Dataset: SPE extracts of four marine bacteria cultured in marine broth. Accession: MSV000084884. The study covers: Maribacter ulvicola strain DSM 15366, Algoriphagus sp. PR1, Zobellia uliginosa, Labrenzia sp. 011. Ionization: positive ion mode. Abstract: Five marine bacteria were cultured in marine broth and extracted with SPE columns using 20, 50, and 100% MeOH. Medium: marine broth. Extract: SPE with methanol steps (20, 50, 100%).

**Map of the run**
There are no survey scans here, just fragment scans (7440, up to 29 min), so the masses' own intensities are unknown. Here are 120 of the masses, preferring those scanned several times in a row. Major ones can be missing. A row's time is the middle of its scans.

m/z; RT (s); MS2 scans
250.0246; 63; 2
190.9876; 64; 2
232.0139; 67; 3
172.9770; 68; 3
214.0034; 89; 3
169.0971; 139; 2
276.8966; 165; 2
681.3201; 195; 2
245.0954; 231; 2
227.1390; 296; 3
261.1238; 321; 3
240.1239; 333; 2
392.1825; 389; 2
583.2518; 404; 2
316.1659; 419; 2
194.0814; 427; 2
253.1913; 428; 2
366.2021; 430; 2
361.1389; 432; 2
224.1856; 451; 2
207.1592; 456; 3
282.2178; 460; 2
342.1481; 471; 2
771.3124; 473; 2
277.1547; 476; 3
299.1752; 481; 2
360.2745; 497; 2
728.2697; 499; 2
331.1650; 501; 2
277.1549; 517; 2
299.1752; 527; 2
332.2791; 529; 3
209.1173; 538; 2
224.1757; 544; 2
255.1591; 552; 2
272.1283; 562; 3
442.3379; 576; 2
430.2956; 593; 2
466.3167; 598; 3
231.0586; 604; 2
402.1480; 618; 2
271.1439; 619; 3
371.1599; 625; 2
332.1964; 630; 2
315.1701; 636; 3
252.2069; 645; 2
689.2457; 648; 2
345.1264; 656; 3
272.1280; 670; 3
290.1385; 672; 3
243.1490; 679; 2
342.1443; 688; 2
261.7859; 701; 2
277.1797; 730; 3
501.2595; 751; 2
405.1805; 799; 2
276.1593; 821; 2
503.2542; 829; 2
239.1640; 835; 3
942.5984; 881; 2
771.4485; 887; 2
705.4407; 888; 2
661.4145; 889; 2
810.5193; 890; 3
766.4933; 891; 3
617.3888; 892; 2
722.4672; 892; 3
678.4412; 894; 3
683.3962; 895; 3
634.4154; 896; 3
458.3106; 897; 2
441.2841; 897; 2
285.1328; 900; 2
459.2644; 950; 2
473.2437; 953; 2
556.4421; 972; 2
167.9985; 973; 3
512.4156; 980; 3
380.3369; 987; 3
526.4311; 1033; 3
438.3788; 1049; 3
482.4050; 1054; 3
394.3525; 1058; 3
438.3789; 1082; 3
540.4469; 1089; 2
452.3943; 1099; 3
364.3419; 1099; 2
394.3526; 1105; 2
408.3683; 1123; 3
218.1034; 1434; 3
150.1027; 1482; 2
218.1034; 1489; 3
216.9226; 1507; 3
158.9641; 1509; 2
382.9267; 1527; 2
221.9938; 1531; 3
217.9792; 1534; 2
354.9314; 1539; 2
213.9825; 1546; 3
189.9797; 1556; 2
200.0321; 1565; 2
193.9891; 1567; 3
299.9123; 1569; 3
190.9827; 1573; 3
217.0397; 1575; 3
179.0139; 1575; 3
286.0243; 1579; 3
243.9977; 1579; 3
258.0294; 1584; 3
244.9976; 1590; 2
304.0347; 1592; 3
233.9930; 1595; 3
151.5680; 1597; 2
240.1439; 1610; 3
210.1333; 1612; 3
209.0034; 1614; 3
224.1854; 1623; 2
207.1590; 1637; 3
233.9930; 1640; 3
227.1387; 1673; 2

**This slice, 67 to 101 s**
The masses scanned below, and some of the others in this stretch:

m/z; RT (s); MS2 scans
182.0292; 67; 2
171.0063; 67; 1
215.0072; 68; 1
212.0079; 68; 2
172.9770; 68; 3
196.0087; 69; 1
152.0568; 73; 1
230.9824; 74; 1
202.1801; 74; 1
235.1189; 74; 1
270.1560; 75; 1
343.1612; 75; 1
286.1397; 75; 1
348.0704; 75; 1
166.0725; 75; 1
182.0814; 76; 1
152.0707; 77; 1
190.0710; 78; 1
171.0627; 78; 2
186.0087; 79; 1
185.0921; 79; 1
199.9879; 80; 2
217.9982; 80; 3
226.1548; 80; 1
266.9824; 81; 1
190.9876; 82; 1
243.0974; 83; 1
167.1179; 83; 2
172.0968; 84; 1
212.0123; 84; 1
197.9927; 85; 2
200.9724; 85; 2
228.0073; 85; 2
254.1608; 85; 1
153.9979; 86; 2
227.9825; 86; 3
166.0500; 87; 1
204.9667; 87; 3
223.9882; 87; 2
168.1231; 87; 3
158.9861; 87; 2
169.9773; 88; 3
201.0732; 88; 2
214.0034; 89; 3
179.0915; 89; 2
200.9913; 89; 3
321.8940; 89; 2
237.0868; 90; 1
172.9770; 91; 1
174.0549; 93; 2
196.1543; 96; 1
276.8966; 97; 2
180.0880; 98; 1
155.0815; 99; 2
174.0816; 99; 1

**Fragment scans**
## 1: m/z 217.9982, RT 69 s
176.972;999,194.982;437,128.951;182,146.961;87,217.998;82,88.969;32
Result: Reads as inorganic or metal-containing ion. Confidence 0.80.

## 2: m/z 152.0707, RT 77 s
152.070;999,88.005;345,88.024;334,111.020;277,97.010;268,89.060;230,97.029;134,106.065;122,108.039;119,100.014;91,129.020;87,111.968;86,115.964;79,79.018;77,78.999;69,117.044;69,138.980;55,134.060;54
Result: Ion formula probably C8H10NO2+. The call may need more than this one scan.

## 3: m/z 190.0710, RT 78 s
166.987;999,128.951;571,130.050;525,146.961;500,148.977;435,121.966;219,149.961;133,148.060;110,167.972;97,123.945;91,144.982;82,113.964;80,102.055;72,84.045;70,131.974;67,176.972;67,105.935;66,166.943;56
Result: C7H12NO5+; most likely C7H11NO5 as [M+H]+. No structure assigned. Much of the strong signal is not assigned to this ion.

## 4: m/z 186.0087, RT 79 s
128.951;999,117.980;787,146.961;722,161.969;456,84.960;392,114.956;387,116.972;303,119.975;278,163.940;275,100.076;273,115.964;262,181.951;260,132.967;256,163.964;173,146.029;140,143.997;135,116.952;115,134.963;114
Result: Reads as inorganic or metal-containing ion. Confidence 0.80.

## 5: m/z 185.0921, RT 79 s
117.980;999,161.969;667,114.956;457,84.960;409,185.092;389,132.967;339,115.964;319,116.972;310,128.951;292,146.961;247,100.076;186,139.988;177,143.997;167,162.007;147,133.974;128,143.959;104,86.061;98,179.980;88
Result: Ion formula probably C8H13N2O3+. Much of the strong signal is not assigned to this ion.

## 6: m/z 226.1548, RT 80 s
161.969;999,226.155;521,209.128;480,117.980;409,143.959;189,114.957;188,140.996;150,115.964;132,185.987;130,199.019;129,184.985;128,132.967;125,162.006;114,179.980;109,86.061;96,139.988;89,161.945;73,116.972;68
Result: Ion formula probably C11H20N3O2+. The call may need more than this one scan. Much of the strong signal is not assigned to this ion.

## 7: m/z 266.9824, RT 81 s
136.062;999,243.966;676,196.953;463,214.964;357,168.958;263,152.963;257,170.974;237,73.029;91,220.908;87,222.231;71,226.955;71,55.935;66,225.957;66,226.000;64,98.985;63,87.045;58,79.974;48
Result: Reads as inorganic or metal-containing ion. Confidence 0.65.

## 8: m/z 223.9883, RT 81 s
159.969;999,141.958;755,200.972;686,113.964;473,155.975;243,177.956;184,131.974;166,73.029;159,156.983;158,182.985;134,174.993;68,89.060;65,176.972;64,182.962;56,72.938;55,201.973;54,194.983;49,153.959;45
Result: Reads as inorganic or metal-containing ion. Confidence 0.80.

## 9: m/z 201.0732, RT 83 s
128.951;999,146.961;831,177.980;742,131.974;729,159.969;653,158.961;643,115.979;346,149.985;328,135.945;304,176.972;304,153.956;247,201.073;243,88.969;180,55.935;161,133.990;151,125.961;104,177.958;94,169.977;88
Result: Reads as inorganic or metal-containing ion. Confidence 0.80.

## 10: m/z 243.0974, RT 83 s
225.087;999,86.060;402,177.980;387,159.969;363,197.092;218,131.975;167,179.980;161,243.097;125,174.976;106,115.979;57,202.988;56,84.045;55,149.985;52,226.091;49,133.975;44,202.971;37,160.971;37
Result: C10H15N2O5+; most likely C10H14N2O5 as [M+H]+. No structure assigned. Confidence 0.78.
Peak assignments:
243.097 C10H15N2O5+ precursor
225.087 C10H13N2O4+ (H2O lost)
197.092 C9H13N2O3+ (CH2O2 lost)
86.060 C4H8NO+
84.045 C4H6NO+
Candidates for C10H14N2O5 [M+H]+, with the chance of each:
(2,5-dioxopyrrolidin-1-yl) 3-(2-oxopropylamino)propanoate, CC(=O)CNCCC(=O)ON1C(=O)CCC1=O, p=0.26
HC Yellow No. 4, O=[N+]([O-])c1ccc(NCCO)c(OCCO)c1, p=0.16
none of these, p=0.58

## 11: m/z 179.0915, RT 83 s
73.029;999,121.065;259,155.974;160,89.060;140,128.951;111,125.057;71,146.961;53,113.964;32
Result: Fragments with one fitting formula: 89.060 C4H9O2+, 73.029 C3H5O2+. Tentative formulas, best first: C7H15O5+, score 0.45.

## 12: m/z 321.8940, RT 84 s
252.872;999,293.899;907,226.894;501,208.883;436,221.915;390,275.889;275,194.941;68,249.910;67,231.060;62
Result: Reads as inorganic or metal-containing ion. Confidence 0.80.

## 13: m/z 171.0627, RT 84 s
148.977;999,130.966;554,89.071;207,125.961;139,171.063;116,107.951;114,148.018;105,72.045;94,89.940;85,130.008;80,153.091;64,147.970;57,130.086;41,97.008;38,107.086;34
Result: Ion formula probably C6H12NaO4+. The call may need more than this one scan. Much of the strong signal is not assigned to this ion.

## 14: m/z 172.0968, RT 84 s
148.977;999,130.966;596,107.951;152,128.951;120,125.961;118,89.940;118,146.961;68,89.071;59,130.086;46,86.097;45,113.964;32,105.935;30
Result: Ion formula probably C8H14NO3+. The call may need more than this one scan. Much of the strong signal is not assigned to this ion.

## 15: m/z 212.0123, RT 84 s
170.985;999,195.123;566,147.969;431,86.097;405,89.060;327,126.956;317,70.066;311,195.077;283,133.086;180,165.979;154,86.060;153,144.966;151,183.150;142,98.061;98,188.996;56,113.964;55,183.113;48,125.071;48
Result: Reads as metal adduct ion. Confidence 0.66.

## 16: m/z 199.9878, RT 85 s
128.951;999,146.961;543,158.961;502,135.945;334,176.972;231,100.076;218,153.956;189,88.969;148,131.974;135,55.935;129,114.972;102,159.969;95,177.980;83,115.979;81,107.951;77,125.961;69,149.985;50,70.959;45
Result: Reads as inorganic or metal-containing ion. Confidence 0.80.

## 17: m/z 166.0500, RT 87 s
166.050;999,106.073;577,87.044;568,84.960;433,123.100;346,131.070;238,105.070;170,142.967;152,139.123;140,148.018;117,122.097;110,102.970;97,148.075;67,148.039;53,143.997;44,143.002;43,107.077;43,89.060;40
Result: Ion formula probably C8H8NO3+. Much of the strong signal is not assigned to this ion.

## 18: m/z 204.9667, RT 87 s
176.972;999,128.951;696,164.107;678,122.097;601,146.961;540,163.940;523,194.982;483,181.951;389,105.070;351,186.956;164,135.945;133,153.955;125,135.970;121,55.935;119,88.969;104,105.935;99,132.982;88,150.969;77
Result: Probably not a sample metabolite as such: iron adduct ion, FeC4H7NO5+. Confidence 0.95.

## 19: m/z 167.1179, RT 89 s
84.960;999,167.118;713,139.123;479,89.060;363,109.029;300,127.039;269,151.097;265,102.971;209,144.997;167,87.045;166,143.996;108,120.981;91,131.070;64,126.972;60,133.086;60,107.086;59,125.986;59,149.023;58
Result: Ion formula probably C9H15N2O+. The call may need more than this one scan. Much of the strong signal is not assigned to this ion.

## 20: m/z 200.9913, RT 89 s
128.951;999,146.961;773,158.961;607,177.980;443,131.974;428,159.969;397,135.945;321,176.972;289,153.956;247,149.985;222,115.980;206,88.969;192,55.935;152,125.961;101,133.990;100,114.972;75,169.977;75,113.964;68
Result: Reads as inorganic or metal-containing ion. Confidence 0.80.

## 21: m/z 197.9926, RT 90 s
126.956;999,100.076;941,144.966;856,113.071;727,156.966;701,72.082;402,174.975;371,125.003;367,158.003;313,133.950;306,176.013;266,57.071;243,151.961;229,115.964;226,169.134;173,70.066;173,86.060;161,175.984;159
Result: No annotation.

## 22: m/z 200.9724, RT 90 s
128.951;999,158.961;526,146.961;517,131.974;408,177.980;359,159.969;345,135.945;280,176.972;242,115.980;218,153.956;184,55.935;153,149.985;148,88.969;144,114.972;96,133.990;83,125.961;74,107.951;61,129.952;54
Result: Probably not a sample metabolite as such: iron adduct ion, FeC5H7NO4+. Confidence 0.97.

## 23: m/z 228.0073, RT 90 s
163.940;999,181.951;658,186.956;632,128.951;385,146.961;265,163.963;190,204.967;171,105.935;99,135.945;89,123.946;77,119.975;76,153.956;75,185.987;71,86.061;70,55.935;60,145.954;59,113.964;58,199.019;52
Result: Reads as inorganic or metal-containing ion. Confidence 0.80.

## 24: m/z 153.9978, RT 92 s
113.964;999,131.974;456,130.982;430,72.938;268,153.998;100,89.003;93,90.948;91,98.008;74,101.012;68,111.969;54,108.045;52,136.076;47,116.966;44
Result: Reads as inorganic or metal-containing ion. Confidence 0.80.

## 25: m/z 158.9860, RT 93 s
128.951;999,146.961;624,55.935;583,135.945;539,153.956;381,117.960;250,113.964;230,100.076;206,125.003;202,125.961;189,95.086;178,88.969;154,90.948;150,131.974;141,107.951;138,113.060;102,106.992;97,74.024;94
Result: Reads as inorganic or metal-containing ion. Confidence 0.80.

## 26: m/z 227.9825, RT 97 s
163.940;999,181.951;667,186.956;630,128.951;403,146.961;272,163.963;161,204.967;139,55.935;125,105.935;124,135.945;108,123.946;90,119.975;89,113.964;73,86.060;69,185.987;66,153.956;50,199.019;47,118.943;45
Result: Reads as inorganic or metal-containing ion. Confidence 0.80.

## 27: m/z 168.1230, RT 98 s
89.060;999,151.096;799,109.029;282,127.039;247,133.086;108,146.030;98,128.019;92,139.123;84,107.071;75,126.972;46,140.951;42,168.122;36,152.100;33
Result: C6H18NO4+; most likely C6H14O4 as [M+NH4]+. No structure assigned. Confidence 0.97.
Peak assignments:
168.122 C6H18NO4+ precursor
151.096 C6H15O4+ (NH3 lost)
133.086 C6H13O3+ (H2O + NH3 lost)
107.071 C4H11O3+ (C2H7NO lost)
89.060 C4H9O2+
Candidates for C6H14O4 [M+NH4]+, with the chance of each:
Triethylene glycol, OCCOCCOCCO, p=0.29
1-[1-(1-hydroxyethoxy)ethoxy]ethanol, CC(O)OC(C)OC(C)O, p=0.03
none of these, p=0.68

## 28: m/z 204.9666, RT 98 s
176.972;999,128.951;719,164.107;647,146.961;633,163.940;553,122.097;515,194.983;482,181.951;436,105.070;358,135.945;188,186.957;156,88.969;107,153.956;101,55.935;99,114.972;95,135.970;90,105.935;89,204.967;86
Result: Probably not a sample metabolite as such: iron adduct ion, FeC4H7NO5+. Confidence 0.95.

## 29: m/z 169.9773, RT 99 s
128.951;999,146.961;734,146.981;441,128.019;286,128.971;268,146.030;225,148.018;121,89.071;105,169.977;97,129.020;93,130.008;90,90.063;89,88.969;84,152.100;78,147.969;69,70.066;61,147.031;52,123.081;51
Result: Probably not a sample metabolite as such: iron adduct ion, FeC4H6N2O2+. Confidence 0.96.

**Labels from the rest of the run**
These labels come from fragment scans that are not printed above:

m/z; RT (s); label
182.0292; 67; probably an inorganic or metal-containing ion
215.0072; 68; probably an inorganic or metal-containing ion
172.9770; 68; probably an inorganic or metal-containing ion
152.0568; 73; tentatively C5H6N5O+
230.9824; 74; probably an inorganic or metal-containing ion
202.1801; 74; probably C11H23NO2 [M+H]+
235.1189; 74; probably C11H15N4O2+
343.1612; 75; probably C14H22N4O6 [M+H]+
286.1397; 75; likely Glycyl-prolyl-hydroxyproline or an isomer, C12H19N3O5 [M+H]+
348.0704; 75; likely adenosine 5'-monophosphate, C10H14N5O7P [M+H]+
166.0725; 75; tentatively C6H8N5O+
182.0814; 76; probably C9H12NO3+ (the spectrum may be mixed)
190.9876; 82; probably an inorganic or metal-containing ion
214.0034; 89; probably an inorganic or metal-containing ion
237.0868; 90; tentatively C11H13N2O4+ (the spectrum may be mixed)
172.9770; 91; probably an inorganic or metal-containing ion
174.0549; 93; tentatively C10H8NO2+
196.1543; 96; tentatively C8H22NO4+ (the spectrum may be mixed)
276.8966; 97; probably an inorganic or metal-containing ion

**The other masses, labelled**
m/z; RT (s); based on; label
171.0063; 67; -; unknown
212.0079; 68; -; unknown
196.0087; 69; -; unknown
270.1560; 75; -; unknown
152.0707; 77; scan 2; tentatively C8H10NO2+
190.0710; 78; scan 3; probably C7H11NO5 [M+H]+ (the spectrum may be mixed)
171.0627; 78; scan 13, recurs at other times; tentatively C6H12NaO4+ (the spectrum may be mixed) (perhaps background, or a peak's tail)
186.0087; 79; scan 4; probably an inorganic or metal-containing ion
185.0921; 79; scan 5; tentatively C8H13N2O3+ (the spectrum may be mixed)
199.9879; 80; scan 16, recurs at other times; probably an inorganic or metal-containing ion (perhaps background, or a peak's tail)
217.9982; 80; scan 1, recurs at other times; probably an inorganic or metal-containing ion (perhaps background, or a peak's tail)
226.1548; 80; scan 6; tentatively C11H20N3O2+ (the spectrum may be mixed)
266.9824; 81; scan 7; probably an inorganic or metal-containing ion
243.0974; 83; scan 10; probably C10H14N2O5 [M+H]+
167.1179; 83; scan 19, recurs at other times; tentatively C9H15N2O+ (the spectrum may be mixed) (perhaps background, or a peak's tail)
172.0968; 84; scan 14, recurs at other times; tentatively C8H14NO3+ (the spectrum may be mixed) (perhaps background, or a peak's tail)
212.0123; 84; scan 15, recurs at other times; probably a metal adduct ion (perhaps background, or a peak's tail)
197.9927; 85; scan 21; unknown
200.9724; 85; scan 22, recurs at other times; probably an iron adduct ion (perhaps background, or a peak's tail)
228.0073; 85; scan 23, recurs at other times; probably an inorganic or metal-containing ion (perhaps background, or a peak's tail)
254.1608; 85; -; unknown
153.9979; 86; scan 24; probably an inorganic or metal-containing ion
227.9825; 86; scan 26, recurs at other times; probably an inorganic or metal-containing ion (perhaps background, or a peak's tail)
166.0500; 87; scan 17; tentatively C8H8NO3+ (the spectrum may be mixed)
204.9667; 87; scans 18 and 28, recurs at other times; probably an iron adduct ion (perhaps background, or a peak's tail)
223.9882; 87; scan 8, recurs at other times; probably an inorganic or metal-containing ion (perhaps background, or a peak's tail)
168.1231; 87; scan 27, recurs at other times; probably C6H14O4 [M+NH4]+ (perhaps background, or a peak's tail)
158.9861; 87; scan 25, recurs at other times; probably an inorganic or metal-containing ion (perhaps background, or a peak's tail)
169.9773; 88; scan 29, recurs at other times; probably an iron adduct ion (perhaps background, or a peak's tail)
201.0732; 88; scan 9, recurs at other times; probably an inorganic or metal-containing ion (perhaps background, or a peak's tail)
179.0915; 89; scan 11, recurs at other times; unknown (perhaps background, or a peak's tail)
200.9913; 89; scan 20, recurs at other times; probably an inorganic or metal-containing ion (perhaps background, or a peak's tail)
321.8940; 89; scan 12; probably an inorganic or metal-containing ion
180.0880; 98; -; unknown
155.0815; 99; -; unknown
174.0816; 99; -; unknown